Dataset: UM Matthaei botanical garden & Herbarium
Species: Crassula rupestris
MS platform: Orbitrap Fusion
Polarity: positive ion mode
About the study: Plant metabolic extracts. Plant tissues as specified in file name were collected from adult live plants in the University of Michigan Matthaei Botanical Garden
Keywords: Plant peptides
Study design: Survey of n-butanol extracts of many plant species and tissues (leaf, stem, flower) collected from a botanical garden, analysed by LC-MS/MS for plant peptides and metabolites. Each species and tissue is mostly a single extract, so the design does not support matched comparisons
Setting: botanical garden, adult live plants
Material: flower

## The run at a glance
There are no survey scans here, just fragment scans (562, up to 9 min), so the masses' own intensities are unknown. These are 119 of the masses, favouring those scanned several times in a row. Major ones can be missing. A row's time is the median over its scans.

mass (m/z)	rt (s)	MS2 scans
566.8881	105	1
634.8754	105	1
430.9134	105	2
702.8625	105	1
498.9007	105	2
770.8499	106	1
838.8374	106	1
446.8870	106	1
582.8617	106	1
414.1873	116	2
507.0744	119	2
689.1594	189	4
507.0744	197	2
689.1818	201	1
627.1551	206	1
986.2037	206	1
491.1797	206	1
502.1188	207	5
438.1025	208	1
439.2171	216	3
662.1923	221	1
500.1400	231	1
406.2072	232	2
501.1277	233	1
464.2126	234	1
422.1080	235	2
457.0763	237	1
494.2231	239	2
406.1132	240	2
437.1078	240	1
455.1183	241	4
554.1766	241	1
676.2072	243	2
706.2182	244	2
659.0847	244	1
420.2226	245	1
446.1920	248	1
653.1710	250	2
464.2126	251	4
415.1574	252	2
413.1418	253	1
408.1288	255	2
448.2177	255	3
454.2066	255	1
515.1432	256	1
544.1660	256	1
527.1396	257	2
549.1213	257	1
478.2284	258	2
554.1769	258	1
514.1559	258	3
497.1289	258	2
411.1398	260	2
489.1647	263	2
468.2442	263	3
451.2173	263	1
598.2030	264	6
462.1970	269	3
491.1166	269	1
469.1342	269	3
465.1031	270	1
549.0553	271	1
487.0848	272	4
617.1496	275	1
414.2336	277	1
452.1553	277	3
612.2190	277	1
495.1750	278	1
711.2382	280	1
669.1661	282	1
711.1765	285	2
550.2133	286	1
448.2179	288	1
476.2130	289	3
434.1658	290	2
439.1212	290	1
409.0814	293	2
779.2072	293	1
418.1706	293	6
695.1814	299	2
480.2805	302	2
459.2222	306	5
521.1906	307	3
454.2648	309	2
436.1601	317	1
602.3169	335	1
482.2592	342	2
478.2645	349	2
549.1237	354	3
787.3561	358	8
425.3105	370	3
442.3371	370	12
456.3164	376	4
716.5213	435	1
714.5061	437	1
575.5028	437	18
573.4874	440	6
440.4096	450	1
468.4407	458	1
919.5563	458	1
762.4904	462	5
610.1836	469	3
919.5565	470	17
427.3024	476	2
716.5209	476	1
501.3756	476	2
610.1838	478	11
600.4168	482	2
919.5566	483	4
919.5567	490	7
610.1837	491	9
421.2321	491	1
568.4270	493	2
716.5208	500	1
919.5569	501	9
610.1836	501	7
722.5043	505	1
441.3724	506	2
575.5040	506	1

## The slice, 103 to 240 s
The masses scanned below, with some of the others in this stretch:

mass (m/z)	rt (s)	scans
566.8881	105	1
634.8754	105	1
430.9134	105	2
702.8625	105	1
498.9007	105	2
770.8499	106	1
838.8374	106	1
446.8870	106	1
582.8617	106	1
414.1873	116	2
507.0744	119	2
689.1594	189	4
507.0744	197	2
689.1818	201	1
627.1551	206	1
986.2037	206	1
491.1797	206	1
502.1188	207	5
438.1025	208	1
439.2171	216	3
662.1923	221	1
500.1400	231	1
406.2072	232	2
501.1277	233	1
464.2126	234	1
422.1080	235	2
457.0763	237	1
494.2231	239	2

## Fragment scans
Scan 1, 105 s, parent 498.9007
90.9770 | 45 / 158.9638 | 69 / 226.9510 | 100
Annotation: Reads as salt cluster ion.

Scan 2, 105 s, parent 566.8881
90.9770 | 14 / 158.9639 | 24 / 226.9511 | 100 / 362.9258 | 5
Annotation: Reads as salt cluster ion.

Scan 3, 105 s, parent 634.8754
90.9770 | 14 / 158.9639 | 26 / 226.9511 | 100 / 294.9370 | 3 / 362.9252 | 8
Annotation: Reads as salt cluster ion.

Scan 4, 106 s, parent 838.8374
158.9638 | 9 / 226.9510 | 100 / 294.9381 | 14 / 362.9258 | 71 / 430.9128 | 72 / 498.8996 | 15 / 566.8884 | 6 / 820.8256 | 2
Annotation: Reads as salt cluster ion.

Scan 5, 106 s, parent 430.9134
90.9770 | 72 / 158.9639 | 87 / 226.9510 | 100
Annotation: Reads as salt cluster ion.

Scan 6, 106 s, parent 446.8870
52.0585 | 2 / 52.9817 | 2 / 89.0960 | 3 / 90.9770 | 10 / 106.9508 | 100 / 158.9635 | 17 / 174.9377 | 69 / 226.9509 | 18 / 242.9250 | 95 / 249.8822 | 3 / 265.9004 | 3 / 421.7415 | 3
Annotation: Reads as inorganic or metal-containing ion.

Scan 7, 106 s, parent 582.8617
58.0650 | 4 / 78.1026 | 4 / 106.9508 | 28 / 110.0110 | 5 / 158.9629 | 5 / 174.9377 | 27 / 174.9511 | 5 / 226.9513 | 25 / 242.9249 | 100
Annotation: Reads as inorganic or metal-containing ion.

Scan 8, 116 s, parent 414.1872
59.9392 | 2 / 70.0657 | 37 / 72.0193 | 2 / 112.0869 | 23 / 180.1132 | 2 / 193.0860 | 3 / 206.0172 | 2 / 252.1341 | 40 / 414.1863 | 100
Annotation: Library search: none. Tentative formulas, best first: C18H28N3O8+ 0.35. Losses from the precursor: C6H10O5 to 252.1341. Small ions: 112.0869 C5H10N3+, 70.0657 C4H8N+. Commonly read as 70.0657 (proline immonium), though other structures fit.

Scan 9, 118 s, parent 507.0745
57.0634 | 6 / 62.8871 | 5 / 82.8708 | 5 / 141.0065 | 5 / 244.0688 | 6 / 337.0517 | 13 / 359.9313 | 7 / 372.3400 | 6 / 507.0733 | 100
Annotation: [M+Na]+ of C20H20O14; a weak lead is O=C(OCC1OC(OC(=O)c2cc(O)c(O)c(O)c2)C(O)C(O)C1O)c1cc(O)c(O)c(O)c1 or something close to it.

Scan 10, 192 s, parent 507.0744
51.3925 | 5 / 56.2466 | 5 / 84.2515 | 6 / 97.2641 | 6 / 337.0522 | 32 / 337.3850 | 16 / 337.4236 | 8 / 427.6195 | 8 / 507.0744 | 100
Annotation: Ion formula C20H20NaO14+; adduct and structure open. This scan alone may not settle the call.

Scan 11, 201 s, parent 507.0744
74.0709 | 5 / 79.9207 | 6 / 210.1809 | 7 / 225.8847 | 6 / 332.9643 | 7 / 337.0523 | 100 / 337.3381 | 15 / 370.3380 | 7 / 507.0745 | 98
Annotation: Ion formula probably C20H20NaO14+.
Structure candidates for C20H20O14 [M+Na]+, most likely first:
  O=C(O)c1cc(O)c(O)c(OC2OC(COC(=O)c3cc(O)c(O)c(O)c3)C(O)C(O)C2O)c1 (0.10)
  none of these (0.90)
Peak assignments:
  337.0523 C13H14NaO9+
  507.0745 C20H20NaO14+ (precursor)

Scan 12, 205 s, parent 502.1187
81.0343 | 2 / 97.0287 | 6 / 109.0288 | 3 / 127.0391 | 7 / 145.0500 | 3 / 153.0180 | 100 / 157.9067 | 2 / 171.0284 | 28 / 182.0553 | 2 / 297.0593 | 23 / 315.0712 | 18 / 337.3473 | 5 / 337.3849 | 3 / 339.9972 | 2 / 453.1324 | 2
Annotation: Putatively [3,4,5-trihydroxy-6-(3,4,5-trihydroxybenzoyl)oxyoxan-2-yl]methyl 3,4,5-trihydroxybenzoate (C20H20O14, [M+NH4]+): O=C(OCC1OC(OC(=O)c2cc(O)c(O)c(O)c2)C(O)C(O)C1O)c1cc(O)c(O)c(O)c1 A positional isomer or stereoisomer could give the same spectrum. (Tannins).
Peak assignments:
  97.0287 C5H5O2+
  127.0391 C6H7O3+
  145.0500 C6H9O4+
  153.0180 C7H5O4+
  171.0284 C7H7O5+
  297.0593 C13H13O8+
  315.0712 C13H15O9+

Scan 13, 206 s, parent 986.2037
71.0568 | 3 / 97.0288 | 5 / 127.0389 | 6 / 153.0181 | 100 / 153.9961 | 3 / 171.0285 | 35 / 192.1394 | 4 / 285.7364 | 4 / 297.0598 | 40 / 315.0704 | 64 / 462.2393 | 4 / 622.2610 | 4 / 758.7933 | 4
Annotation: Appears at about the same time as scan 12, and together they fit one molecule, C20H20O14, as [M+NH4]+ there and [2M+NH4]+ here. Without that clue: Likely O=C(OCC1OC(OC(=O)c2cc(O)c(O)c(O)c2)C(O)C(O)C1O)c1cc(O)c(O)c(O)c1 or a close isomer (C20H20O14, [2M+NH4]+). Another ion of the same compound would help confirm this.
Peak assignments:
  97.0288 C5H5O2+
  127.0389 C6H7O3+
  153.0181 C7H5O4+
  171.0285 C7H7O5+
  297.0598 C13H13O8+
  315.0704 C13H15O9+

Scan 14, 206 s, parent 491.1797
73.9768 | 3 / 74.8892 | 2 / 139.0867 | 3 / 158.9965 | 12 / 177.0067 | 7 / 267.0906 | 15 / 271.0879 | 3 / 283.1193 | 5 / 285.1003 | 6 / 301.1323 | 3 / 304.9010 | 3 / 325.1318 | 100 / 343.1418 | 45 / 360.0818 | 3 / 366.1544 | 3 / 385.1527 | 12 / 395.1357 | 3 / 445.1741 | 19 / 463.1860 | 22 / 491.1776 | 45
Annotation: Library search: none. No formula scored well. Losses from the precursor: CO to 463.1860, CH2O2 to 445.1741.

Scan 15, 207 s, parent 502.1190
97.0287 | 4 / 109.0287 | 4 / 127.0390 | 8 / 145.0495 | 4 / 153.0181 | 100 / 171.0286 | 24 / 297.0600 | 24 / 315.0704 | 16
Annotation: Level 2: [3,4,5-trihydroxy-6-(3,4,5-trihydroxybenzoyl)oxyoxan-2-yl]methyl 3,4,5-trihydroxybenzoate | C20H20O14 | [M+NH4]+ | O=C(OCC1OC(OC(=O)c2cc(O)c(O)c(O)c2)C(O)C(O)C1O)c1cc(O)c(O)c(O)c1 Stereochemistry is not determined. Class: Phenylpropanoids and polyketides / Tannins.
Peak assignments:
  97.0287 C5H5O2+
  109.0287 C6H5O2+
  127.0390 C6H7O3+
  145.0495 C6H9O4+
  153.0181 C7H5O4+
  171.0286 C7H7O5+
  297.0600 C13H13O8+
  315.0704 C13H15O9+

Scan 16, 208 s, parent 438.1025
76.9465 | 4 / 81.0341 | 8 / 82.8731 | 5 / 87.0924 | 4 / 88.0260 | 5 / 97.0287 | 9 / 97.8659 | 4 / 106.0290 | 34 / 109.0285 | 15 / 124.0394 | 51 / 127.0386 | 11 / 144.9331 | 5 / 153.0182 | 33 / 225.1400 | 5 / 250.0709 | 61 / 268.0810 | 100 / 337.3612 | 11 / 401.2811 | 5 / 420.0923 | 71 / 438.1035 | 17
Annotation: C19H20NO11+; most likely C19H19NO11 as [M+H]+. No structure assigned.
Structure candidates for C19H19NO11 [M+H]+, most likely first:
  O=C(OCC1OC(OC(=O)c2cc(O)c(O)c(O)c2)C(O)C(O)C1O)c1cccnc1 (in silico) (0.22)
  none of these (0.78)
Peak assignments:
  81.0341 C5H5O+
  97.0287 C5H5O2+
  106.0290 C6H4NO+
  109.0285 C6H5O2+
  124.0394 C6H6NO2+
  127.0386 C6H7O3+
  153.0182 C7H5O4+
  250.0709 C12H12NO5+
  268.0810 C12H14NO6+
  420.0923 C19H18NO10+ (H2O lost)
  438.1035 C19H20NO11+ (precursor)

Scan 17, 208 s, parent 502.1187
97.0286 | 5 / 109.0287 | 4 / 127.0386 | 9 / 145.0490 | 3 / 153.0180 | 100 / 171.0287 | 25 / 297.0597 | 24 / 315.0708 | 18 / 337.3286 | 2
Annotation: Neutral formula C20H20O14 ([M+NH4]+); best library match [3,4,5-trihydroxy-6-(3,4,5-trihydroxybenzoyl)oxyoxan-2-yl]methyl 3,4,5-trihydroxybenzoate, SMILES C1(O)C(OC(=O)c2cc(O)c(O)c(O)c2)OC(COC(=O)c2cc(O)c(O)c(O)c2)C(O)C1O. Isomers are not excluded. Class: Phenylpropanoids and polyketides / Tannins.
Peak assignments:
  97.0286 C5H5O2+
  127.0386 C6H7O3+
  145.0490 C6H9O4+
  153.0180 C7H5O4+
  171.0287 C7H7O5+
  297.0597 C13H13O8+
  315.0708 C13H15O9+

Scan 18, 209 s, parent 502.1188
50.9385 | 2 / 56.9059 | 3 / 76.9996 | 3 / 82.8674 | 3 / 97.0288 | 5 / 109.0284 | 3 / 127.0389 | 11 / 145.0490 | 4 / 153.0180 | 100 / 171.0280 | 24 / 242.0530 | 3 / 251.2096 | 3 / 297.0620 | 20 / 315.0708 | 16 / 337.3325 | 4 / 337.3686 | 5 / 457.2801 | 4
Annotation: [M+NH4]+, C20H20O14, O=C(OCC1OC(OC(=O)c2cc(O)c(O)c(O)c2)C(O)C(O)C1O)c1cc(O)c(O)c(O)c1, [3,4,5-trihydroxy-6-(3,4,5-trihydroxybenzoyl)oxyoxan-2-yl]methyl 3,4,5-trihydroxybenzoate [level 2] Isomers are not excluded. (Tannins).
Peak assignments:
  97.0288 C5H5O2+
  127.0389 C6H7O3+
  145.0490 C6H9O4+
  153.0180 C7H5O4+
  171.0280 C7H7O5+
  297.0620 C13H13O8+
  315.0708 C13H15O9+

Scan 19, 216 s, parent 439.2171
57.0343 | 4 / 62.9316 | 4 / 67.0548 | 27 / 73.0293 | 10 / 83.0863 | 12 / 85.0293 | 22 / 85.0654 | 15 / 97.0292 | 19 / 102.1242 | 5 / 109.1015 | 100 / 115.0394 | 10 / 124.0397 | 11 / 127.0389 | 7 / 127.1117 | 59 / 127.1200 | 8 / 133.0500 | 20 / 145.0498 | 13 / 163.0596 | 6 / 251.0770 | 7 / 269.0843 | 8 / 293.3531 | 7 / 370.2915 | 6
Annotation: C19H35O11+; most likely C19H34O11 as [M+H]+. No structure assigned. Likely class: Fatty Acyls.
Peak assignments:
  57.0343 C3H5O+
  67.0548 C5H7+
  73.0293 C3H5O2+
  83.0863 C6H11+
  85.0293 C4H5O2+
  85.0654 C5H9O+
  97.0292 C5H5O2+
  109.1015 C8H13+
  115.0394 C5H7O3+
  127.0389 C6H7O3+
  127.1117 C8H15O+
  133.0500 C5H9O4+
  145.0498 C6H9O4+
  163.0596 C6H11O5+
  251.0770 C9H15O8+

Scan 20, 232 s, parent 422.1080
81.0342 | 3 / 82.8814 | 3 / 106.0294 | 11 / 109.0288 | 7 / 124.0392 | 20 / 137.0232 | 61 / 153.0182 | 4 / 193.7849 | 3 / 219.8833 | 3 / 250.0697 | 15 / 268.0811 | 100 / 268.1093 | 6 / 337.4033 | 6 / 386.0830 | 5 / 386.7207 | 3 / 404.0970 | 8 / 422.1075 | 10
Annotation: Ion formula C19H20NO10+; adduct and structure open.
Peak assignments:
  106.0294 C6H4NO+
  109.0288 C6H5O2+
  124.0392 C6H6NO2+
  137.0232 C7H5O3+
  153.0182 C7H5O4+
  250.0697 C12H12NO5+
  268.0811 C12H14NO6+
  404.0970 C19H18NO9+ (H2O lost)
  422.1075 C19H20NO10+ (precursor)

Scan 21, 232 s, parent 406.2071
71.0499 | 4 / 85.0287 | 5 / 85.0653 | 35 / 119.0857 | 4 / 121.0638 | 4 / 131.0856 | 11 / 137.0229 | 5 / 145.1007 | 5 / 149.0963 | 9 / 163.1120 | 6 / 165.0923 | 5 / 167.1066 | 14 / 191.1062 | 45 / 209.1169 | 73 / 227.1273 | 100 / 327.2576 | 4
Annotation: C18H28O9, seen as [M+NH4]+. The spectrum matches 12:4+3O fatty acyl hexoside, O=C(O)CC1CCC(=O)C1CC=CCCOC1OC(CO)C(O)C(O)C1O (MSI level 2). A positional isomer or stereoisomer could give the same spectrum. Compound class: Lipids and lipid-like molecules / Fatty Acyls.
Peak assignments:
  71.0499 C4H7O+
  85.0287 C4H5O2+
  85.0653 C5H9O+
  131.0856 C10H11+
  145.1007 C11H13+
  149.0963 C10H13O+
  163.1120 C11H15O+
  167.1066 C10H15O2+
  191.1062 C12H15O2+
  209.1169 C12H17O3+
  227.1273 C12H19O4+

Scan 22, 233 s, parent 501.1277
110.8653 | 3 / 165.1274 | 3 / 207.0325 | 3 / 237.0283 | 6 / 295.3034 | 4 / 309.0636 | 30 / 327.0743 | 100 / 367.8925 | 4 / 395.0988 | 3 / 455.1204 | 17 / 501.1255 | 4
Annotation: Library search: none. Tentative formulas, best first: C25H22N2NaO8+ 0.10.

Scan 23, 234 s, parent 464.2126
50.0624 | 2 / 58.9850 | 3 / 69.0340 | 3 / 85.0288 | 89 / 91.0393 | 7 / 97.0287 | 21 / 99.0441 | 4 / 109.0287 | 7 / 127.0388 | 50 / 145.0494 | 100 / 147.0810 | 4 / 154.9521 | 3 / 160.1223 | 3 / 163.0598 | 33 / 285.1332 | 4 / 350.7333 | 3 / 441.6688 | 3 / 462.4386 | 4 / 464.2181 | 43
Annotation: C20H34NO11+; most likely C20H30O11 as [M+NH4]+. No structure assigned. Likely class: Organooxygen compounds.
Structure candidates for C20H30O11 [M+NH4]+, most likely first:
  OCC1OC(OCC2OC(OCCc3ccccc3)C(O)C(O)C2O)C(O)C(O)C1O (0.13)
  Phenethyl sophoroside, OCC1OC(OC2C(OCCc3ccccc3)OC(CO)C(O)C2O)C(O)C(O)C1O (0.07)
  none of these (0.80)
Peak assignments:
  85.0288 C4H5O2+
  91.0393 C3H7O3+
  97.0287 C5H5O2+
  99.0441 C5H7O2+
  109.0287 C6H5O2+
  127.0388 C6H7O3+
  145.0494 C6H9O4+
  163.0598 C6H11O5+
  464.2181 C20H34NO11+ (precursor)

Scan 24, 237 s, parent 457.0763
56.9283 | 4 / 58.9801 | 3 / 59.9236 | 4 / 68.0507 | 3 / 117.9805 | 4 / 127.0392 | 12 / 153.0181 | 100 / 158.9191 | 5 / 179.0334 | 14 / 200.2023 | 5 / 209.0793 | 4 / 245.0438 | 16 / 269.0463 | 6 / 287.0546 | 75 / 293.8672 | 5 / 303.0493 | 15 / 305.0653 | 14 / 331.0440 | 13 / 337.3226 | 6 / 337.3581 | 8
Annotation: C22H17O11+; most likely C22H16O11 as [M+H]+. No structure assigned.
Peak assignments:
  127.0392 C6H7O3+
  153.0181 C7H5O4+
  179.0334 C9H7O4+
  245.0438 C13H9O5+
  287.0546 C15H11O6+
  303.0493 C15H11O7+
  305.0653 C15H13O7+
  331.0440 C16H11O8+

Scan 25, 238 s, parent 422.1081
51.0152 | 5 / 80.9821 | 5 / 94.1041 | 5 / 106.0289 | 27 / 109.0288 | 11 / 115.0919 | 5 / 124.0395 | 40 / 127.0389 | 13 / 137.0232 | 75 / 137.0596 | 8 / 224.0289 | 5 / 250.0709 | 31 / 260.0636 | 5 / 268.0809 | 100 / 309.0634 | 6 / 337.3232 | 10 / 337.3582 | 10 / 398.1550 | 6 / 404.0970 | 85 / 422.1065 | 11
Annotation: Ion formula C19H20NO10+; adduct and structure open.
Peak assignments:
  106.0289 C6H4NO+
  109.0288 C6H5O2+
  124.0395 C6H6NO2+
  127.0389 C6H7O3+
  137.0232 C7H5O3+
  137.0596 C8H9O2+
  250.0709 C12H12NO5+
  268.0809 C12H14NO6+
  404.0970 C19H18NO9+ (H2O lost)
  422.1065 C19H20NO10+ (precursor)

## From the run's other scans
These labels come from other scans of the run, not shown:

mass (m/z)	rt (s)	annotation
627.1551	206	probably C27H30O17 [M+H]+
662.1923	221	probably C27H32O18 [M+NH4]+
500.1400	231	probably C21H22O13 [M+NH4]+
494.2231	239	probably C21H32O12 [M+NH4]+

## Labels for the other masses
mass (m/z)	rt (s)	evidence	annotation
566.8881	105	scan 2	probably a salt cluster ion
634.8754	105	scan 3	probably a salt cluster ion
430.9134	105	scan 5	probably a salt cluster ion
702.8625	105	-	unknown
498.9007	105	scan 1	probably a salt cluster ion
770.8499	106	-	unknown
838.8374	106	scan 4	probably a salt cluster ion
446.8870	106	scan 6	probably an inorganic or metal-containing ion
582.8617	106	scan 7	probably an inorganic or metal-containing ion
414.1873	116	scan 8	unknown
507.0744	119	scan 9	tentatively O=C(OCC1OC(OC(=O)c2cc(O)c(O)c(O)c2)C(O)C(O)C1O)c1cc(O)c(O)c(O)c1 or an isomer, C20H20O14 [M+Na]+
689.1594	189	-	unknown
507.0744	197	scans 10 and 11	probably C20H20NaO14+
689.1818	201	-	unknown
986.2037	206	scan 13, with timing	likely O=C(OCC1OC(OC(=O)c2cc(O)c(O)c(O)c2)C(O)C(O)C1O)c1cc(O)c(O)c(O)c1 or an isomer, C20H20O14 [2M+NH4]+, though it may just be [2M+NH4]+ of the molecule that gives 502.1188 (C20H20O14)
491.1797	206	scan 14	unknown
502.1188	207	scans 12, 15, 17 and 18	putatively [3,4,5-trihydroxy-6-(3,4,5-trihydroxybenzoyl)oxyoxan-2-yl]methyl 3,4,5-trihydroxybenzoate or an isomer, C20H20O14 [M+NH4]+
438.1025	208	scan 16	probably C19H19NO11 [M+H]+
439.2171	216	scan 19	probably C19H34O11 [M+H]+
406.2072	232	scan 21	putatively 12:4+3O fatty acyl hexoside or an isomer, C18H28O9 [M+NH4]+
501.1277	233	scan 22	unknown
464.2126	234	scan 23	probably C20H30O11 [M+NH4]+
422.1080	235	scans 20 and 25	C19H20NO10+
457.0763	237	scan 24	probably C22H16O11 [M+H]+